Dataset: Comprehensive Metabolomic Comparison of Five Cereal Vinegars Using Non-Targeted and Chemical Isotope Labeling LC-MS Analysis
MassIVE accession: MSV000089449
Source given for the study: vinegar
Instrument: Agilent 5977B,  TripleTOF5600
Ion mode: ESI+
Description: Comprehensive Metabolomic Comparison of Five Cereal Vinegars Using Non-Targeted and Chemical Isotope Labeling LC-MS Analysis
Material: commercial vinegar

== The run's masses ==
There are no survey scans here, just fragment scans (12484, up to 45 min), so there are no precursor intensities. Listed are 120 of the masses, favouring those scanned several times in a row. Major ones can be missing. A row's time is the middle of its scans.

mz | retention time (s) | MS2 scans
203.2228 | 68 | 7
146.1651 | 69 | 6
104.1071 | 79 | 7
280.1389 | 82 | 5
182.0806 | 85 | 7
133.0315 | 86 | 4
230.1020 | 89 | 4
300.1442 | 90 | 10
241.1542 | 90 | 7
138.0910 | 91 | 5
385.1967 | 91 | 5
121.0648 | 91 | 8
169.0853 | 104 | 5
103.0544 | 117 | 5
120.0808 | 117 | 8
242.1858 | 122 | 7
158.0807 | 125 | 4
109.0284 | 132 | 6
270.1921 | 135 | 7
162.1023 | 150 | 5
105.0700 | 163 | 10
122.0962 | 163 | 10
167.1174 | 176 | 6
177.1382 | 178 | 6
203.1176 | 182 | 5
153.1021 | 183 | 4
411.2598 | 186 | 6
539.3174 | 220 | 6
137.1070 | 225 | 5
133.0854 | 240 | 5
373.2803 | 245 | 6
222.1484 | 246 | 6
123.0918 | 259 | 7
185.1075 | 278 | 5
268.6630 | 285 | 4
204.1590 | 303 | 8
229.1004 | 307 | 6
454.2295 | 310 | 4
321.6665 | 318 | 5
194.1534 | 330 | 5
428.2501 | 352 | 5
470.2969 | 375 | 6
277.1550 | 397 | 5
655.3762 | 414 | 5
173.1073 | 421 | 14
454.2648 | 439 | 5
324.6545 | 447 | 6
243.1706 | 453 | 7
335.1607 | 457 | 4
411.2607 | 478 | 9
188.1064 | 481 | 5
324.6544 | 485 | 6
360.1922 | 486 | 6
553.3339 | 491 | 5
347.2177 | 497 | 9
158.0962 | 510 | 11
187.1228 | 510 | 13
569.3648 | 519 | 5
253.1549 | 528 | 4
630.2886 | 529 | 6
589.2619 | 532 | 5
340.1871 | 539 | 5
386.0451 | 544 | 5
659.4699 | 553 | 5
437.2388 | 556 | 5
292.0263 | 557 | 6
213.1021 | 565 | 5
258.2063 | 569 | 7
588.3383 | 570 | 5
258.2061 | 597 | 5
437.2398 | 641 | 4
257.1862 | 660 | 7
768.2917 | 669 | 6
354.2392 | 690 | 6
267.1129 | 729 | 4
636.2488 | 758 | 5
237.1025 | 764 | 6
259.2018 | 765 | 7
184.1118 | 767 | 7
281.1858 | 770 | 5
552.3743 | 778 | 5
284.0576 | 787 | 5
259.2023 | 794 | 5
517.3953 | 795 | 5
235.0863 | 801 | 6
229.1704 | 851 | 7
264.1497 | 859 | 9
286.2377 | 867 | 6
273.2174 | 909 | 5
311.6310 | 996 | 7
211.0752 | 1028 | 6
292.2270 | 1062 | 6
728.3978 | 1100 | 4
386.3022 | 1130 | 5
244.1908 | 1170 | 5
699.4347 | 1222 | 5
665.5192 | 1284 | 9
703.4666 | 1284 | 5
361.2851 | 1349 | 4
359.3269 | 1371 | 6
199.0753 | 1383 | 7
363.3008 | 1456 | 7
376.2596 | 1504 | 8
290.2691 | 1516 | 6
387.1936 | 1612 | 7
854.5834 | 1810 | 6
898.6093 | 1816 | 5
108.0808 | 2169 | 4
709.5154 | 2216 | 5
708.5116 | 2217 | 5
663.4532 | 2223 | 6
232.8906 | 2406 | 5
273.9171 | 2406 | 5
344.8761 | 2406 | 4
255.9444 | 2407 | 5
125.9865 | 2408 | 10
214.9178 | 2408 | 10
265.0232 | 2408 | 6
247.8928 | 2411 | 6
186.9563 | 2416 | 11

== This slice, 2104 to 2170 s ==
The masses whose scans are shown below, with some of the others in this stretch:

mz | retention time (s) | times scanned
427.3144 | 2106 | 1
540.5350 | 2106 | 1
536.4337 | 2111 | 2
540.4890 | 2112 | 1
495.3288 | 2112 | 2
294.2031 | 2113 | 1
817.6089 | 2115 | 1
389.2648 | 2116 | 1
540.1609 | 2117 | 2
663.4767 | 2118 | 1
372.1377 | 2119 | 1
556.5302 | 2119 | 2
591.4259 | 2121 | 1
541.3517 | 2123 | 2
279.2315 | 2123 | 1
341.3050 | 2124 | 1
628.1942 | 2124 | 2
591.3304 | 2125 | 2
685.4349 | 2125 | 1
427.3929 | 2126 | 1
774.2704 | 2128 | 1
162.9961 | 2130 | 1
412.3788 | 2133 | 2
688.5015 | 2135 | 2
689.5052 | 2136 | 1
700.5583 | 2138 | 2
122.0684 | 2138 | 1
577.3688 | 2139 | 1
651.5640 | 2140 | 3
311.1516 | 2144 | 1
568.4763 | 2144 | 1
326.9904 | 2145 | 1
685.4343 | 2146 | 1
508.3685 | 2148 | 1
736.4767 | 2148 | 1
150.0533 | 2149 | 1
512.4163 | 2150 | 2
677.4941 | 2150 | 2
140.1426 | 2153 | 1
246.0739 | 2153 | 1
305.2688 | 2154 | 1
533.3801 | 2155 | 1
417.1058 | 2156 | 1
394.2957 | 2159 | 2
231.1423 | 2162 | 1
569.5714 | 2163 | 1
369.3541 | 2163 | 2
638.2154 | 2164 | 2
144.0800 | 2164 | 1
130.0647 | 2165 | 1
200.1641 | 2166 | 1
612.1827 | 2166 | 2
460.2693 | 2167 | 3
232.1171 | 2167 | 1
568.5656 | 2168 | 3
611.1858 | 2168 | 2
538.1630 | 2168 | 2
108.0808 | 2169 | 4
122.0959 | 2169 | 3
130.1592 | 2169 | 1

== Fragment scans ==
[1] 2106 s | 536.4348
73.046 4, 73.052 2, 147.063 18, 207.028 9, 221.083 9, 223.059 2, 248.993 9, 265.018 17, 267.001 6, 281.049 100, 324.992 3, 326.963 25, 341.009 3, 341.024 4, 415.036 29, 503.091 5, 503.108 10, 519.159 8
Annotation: Reads as siloxane background ion.

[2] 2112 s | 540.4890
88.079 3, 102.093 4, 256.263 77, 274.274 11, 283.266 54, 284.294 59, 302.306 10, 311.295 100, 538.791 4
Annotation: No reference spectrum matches. Candidate ion formulas, none certain: C33H67NO2P+ 0.85. If right, neutral C33H66NO2P, [M+H]+.

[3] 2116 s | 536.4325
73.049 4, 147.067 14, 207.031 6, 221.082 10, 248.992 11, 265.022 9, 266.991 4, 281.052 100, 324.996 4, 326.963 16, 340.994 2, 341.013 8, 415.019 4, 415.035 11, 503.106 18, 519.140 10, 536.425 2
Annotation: Reads as siloxane background ion.

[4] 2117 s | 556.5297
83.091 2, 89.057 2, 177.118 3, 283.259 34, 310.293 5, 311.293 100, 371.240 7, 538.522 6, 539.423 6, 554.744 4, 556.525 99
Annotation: Tentative composition C34H70NO4+.
Possible structures for C34H66O4 [M+NH4]+ (probability): 3-tetradecanoyloxybutyl hexadecanoate, CCCCCCCCCCCCCCCC(=O)OCCC(C)OC(=O)CCCCCCCCCCCCC 8%; 1-dodecanoyloxydecyl dodecanoate, CCCCCCCCCCCC(=O)OC(CCCCCCCCC)OC(=O)CCCCCCCCCCC 4%; 1-O-pentadecan-7-yl 4-O-pentadecan-8-yl butanedioate, CCCCCCCCC(CCCCCC)OC(=O)CCC(=O)OC(CCCCCCC)CCCCCCC 4%; dioctan-2-yl octadecanedioate, CCCCCCC(C)OC(=O)CCCCCCCCCCCCCCCCC(=O)OC(C)CCCCCC 3%; none of these 81%
Peak assignments: m/z 311.293 C20H39O2+; m/z 538.522 C34H68NO3+; m/z 556.525 C34H70NO4+ (precursor)

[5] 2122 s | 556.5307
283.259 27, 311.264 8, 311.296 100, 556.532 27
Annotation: Likely formula C34H66O4 ([M+NH4]+, ion C34H70NO4+). Likely class: Fatty Acyls.
Possible structures for C34H66O4 [M+NH4]+ (probability): 10-octanoyloxyoctadecyl octanoate, CCCCCCCCC(CCCCCCCCCOC(=O)CCCCCCC)OC(=O)CCCCCCC 4%; 3-tetradecanoyloxybutyl hexadecanoate, CCCCCCCCCCCCCCCC(=O)OCCC(C)OC(=O)CCCCCCCCCCCCC 4%; 1-O-pentadecan-7-yl 4-O-pentadecan-8-yl butanedioate, CCCCCCCCC(CCCCCC)OC(=O)CCC(=O)OC(CCCCCCC)CCCCCCC 3%; none of these 89%
Peak assignments: m/z 311.296 C20H39O2+; m/z 556.532 C34H70NO4+ (precursor)

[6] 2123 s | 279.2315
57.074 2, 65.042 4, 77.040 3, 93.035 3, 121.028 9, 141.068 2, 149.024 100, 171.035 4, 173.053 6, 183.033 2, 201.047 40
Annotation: Tentative composition C18H31O2+. This spectrum alone may not be enough to confirm it. Some main peaks are unassigned, so the spectrum may be mixed.

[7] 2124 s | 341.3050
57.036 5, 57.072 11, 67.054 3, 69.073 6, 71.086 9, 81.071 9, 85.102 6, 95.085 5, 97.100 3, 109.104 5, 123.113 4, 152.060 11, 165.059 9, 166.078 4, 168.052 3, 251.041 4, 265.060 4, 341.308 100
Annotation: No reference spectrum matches. Formula: undetermined. Low-mass fragments fit 97.100 C7H13+, 95.085 C7H11+, 71.086 C5H11+.

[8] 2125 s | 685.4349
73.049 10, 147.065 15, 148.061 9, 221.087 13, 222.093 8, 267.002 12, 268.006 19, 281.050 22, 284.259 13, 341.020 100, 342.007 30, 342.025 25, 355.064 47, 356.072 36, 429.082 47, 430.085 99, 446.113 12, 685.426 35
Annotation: Reads as siloxane background ion.

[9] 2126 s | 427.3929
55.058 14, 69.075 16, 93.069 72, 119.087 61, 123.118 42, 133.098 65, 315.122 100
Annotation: Ion formula C30H51O+; adduct and structure open. This scan alone may not settle the call.

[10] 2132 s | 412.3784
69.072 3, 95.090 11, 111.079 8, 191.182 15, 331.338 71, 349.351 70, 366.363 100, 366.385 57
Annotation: Ion formula C25H50NO3+; adduct and structure open. This scan alone may not settle the call. Some main peaks are unassigned, so the spectrum may be mixed.

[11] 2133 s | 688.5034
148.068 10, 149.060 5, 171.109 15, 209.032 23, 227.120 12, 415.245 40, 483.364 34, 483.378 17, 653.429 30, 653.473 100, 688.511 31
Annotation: Tentative composition C37H70NO10+. This scan alone may not settle the call.

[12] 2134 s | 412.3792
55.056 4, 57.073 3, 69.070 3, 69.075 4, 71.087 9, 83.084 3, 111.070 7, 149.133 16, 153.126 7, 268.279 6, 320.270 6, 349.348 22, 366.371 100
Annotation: Likely formula C25H49NO3 ([M+H]+, ion C25H50NO3+). This scan alone may not settle the call.
Peak assignments: m/z 149.133 C11H17+; m/z 349.348 C24H45O+; m/z 366.371 C24H48NO+

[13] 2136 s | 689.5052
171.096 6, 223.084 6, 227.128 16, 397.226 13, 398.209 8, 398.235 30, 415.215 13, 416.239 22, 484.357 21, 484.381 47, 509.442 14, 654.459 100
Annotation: Tentative composition C37H70NO10+. The selected precursor is its M+1 isotope peak.

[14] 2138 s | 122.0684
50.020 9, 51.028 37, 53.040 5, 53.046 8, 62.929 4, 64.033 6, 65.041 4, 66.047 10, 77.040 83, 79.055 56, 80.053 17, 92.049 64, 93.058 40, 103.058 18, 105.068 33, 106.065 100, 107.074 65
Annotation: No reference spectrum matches. Formula: undetermined. Low-mass fragments fit 53.040 C4H5+.

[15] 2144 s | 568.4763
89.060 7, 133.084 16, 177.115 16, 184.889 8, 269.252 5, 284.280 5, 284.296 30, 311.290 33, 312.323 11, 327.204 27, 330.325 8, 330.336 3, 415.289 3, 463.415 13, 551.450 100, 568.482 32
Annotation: Tentative composition C30H66NO8+. This spectrum alone may not be enough to confirm it.
Peak assignments: m/z 284.296 C18H38NO+; m/z 551.450 C30H63O8+; m/z 568.482 C30H66NO8+ (precursor)

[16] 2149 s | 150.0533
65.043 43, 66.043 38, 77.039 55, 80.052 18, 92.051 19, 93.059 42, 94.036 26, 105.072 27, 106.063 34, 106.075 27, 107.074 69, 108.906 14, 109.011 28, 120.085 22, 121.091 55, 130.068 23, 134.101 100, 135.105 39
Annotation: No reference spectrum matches. Formula: undetermined. Mass differences fit CO2 to 106.063.

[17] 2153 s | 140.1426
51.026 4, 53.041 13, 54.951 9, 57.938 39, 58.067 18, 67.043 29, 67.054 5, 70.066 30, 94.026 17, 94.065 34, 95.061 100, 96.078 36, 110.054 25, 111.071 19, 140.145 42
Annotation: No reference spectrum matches. Formula: undetermined. Low-mass fragments fit 70.066 C4H8N+. Possible markers: 70.066 (proline immonium).

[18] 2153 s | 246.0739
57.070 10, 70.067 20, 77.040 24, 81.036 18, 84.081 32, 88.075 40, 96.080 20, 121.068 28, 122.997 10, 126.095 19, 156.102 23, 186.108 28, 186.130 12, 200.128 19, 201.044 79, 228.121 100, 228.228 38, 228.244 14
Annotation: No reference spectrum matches. Formula: undetermined. Low-mass fragments fit 88.075 C4H10NO+, 84.081 C5H10N+, 57.070 C4H9+. Possible markers: 84.081 (lysine or pipecolate immonium).

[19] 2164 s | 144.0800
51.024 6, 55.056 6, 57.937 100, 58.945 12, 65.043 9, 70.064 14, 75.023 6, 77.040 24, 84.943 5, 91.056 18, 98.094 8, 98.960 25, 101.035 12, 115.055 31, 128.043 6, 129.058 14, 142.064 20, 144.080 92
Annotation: Ion formula C10H10N+; adduct and structure open.

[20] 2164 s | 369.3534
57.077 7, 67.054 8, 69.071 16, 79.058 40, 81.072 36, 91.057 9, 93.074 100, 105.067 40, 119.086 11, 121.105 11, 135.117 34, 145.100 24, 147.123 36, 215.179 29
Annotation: Tentative composition C27H45+. This scan alone may not settle the call.

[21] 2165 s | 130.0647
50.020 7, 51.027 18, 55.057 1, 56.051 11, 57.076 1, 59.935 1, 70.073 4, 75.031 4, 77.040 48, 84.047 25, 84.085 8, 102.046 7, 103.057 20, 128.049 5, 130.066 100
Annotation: Tentative composition C9H8N+. This spectrum alone may not be enough to confirm it. Some main peaks are unassigned, so the spectrum may be mixed.

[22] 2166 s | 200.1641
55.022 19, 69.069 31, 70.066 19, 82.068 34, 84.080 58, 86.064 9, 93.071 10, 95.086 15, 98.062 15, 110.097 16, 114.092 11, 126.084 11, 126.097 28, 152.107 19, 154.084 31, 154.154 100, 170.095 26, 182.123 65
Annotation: Likely formula C11H21NO2 ([M+H]+, ion C11H22NO2+).

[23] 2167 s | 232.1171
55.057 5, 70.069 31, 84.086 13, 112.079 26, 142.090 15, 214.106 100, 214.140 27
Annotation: Tentative composition C10H18NO5+. This spectrum alone may not be enough to confirm it.

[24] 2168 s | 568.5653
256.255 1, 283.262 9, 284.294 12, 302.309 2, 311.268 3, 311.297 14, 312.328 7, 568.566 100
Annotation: Ion formula C36H74NO3+; adduct and structure open. Likely class: Fatty Acyls.
Peak assignments: m/z 283.262 C18H35O2+; m/z 284.294 C18H38NO+; m/z 311.297 C20H39O2+; m/z 312.328 C20H42NO+; m/z 568.566 C36H74NO3+ (precursor)

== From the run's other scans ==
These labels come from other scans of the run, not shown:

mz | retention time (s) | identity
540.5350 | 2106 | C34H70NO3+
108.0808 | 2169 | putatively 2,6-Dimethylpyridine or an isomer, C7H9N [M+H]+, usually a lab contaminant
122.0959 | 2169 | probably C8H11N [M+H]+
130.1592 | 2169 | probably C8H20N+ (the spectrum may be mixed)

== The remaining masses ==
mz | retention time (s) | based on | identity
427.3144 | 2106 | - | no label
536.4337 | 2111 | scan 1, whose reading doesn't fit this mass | no label
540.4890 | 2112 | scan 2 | no label
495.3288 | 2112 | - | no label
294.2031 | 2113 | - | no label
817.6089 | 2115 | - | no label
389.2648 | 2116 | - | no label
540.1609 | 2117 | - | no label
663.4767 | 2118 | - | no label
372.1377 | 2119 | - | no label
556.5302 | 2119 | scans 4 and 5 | probably C34H66O4 [M+NH4]+
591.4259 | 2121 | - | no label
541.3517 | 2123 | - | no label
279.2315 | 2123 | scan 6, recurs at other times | tentatively C18H31O2+ (the spectrum may be mixed) (perhaps background, or a peak's tail)
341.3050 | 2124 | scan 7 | no label
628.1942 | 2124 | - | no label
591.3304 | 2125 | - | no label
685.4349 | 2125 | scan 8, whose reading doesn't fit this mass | no label
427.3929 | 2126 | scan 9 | probably C30H51O+
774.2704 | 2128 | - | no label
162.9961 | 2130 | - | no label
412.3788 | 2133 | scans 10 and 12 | probably C25H49NO3 [M+H]+
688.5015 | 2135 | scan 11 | tentatively C37H70NO10+
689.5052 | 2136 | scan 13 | perhaps an isotope peak of C37H70NO10+
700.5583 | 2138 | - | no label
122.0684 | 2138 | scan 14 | no label
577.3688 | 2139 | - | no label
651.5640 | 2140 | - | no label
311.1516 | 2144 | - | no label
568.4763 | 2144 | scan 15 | tentatively C30H66NO8+
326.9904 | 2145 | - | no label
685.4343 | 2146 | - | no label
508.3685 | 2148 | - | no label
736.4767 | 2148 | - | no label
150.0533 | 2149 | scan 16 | no label
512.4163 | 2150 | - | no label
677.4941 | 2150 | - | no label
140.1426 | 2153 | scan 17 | no label
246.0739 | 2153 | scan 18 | no label
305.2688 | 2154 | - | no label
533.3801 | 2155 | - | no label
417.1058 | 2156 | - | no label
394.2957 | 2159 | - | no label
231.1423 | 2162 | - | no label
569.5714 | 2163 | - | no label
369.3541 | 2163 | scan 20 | tentatively C27H45+
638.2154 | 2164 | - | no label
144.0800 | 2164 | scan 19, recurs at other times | probably C10H10N+ (perhaps background, or a peak's tail)
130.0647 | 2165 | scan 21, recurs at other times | tentatively C9H8N+ (the spectrum may be mixed) (perhaps background, or a peak's tail)
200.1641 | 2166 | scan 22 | probably C11H21NO2 [M+H]+
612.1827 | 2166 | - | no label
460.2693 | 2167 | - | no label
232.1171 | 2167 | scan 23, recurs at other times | tentatively C10H18NO5+ (perhaps background, or a peak's tail)
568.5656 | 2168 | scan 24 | C36H74NO3+
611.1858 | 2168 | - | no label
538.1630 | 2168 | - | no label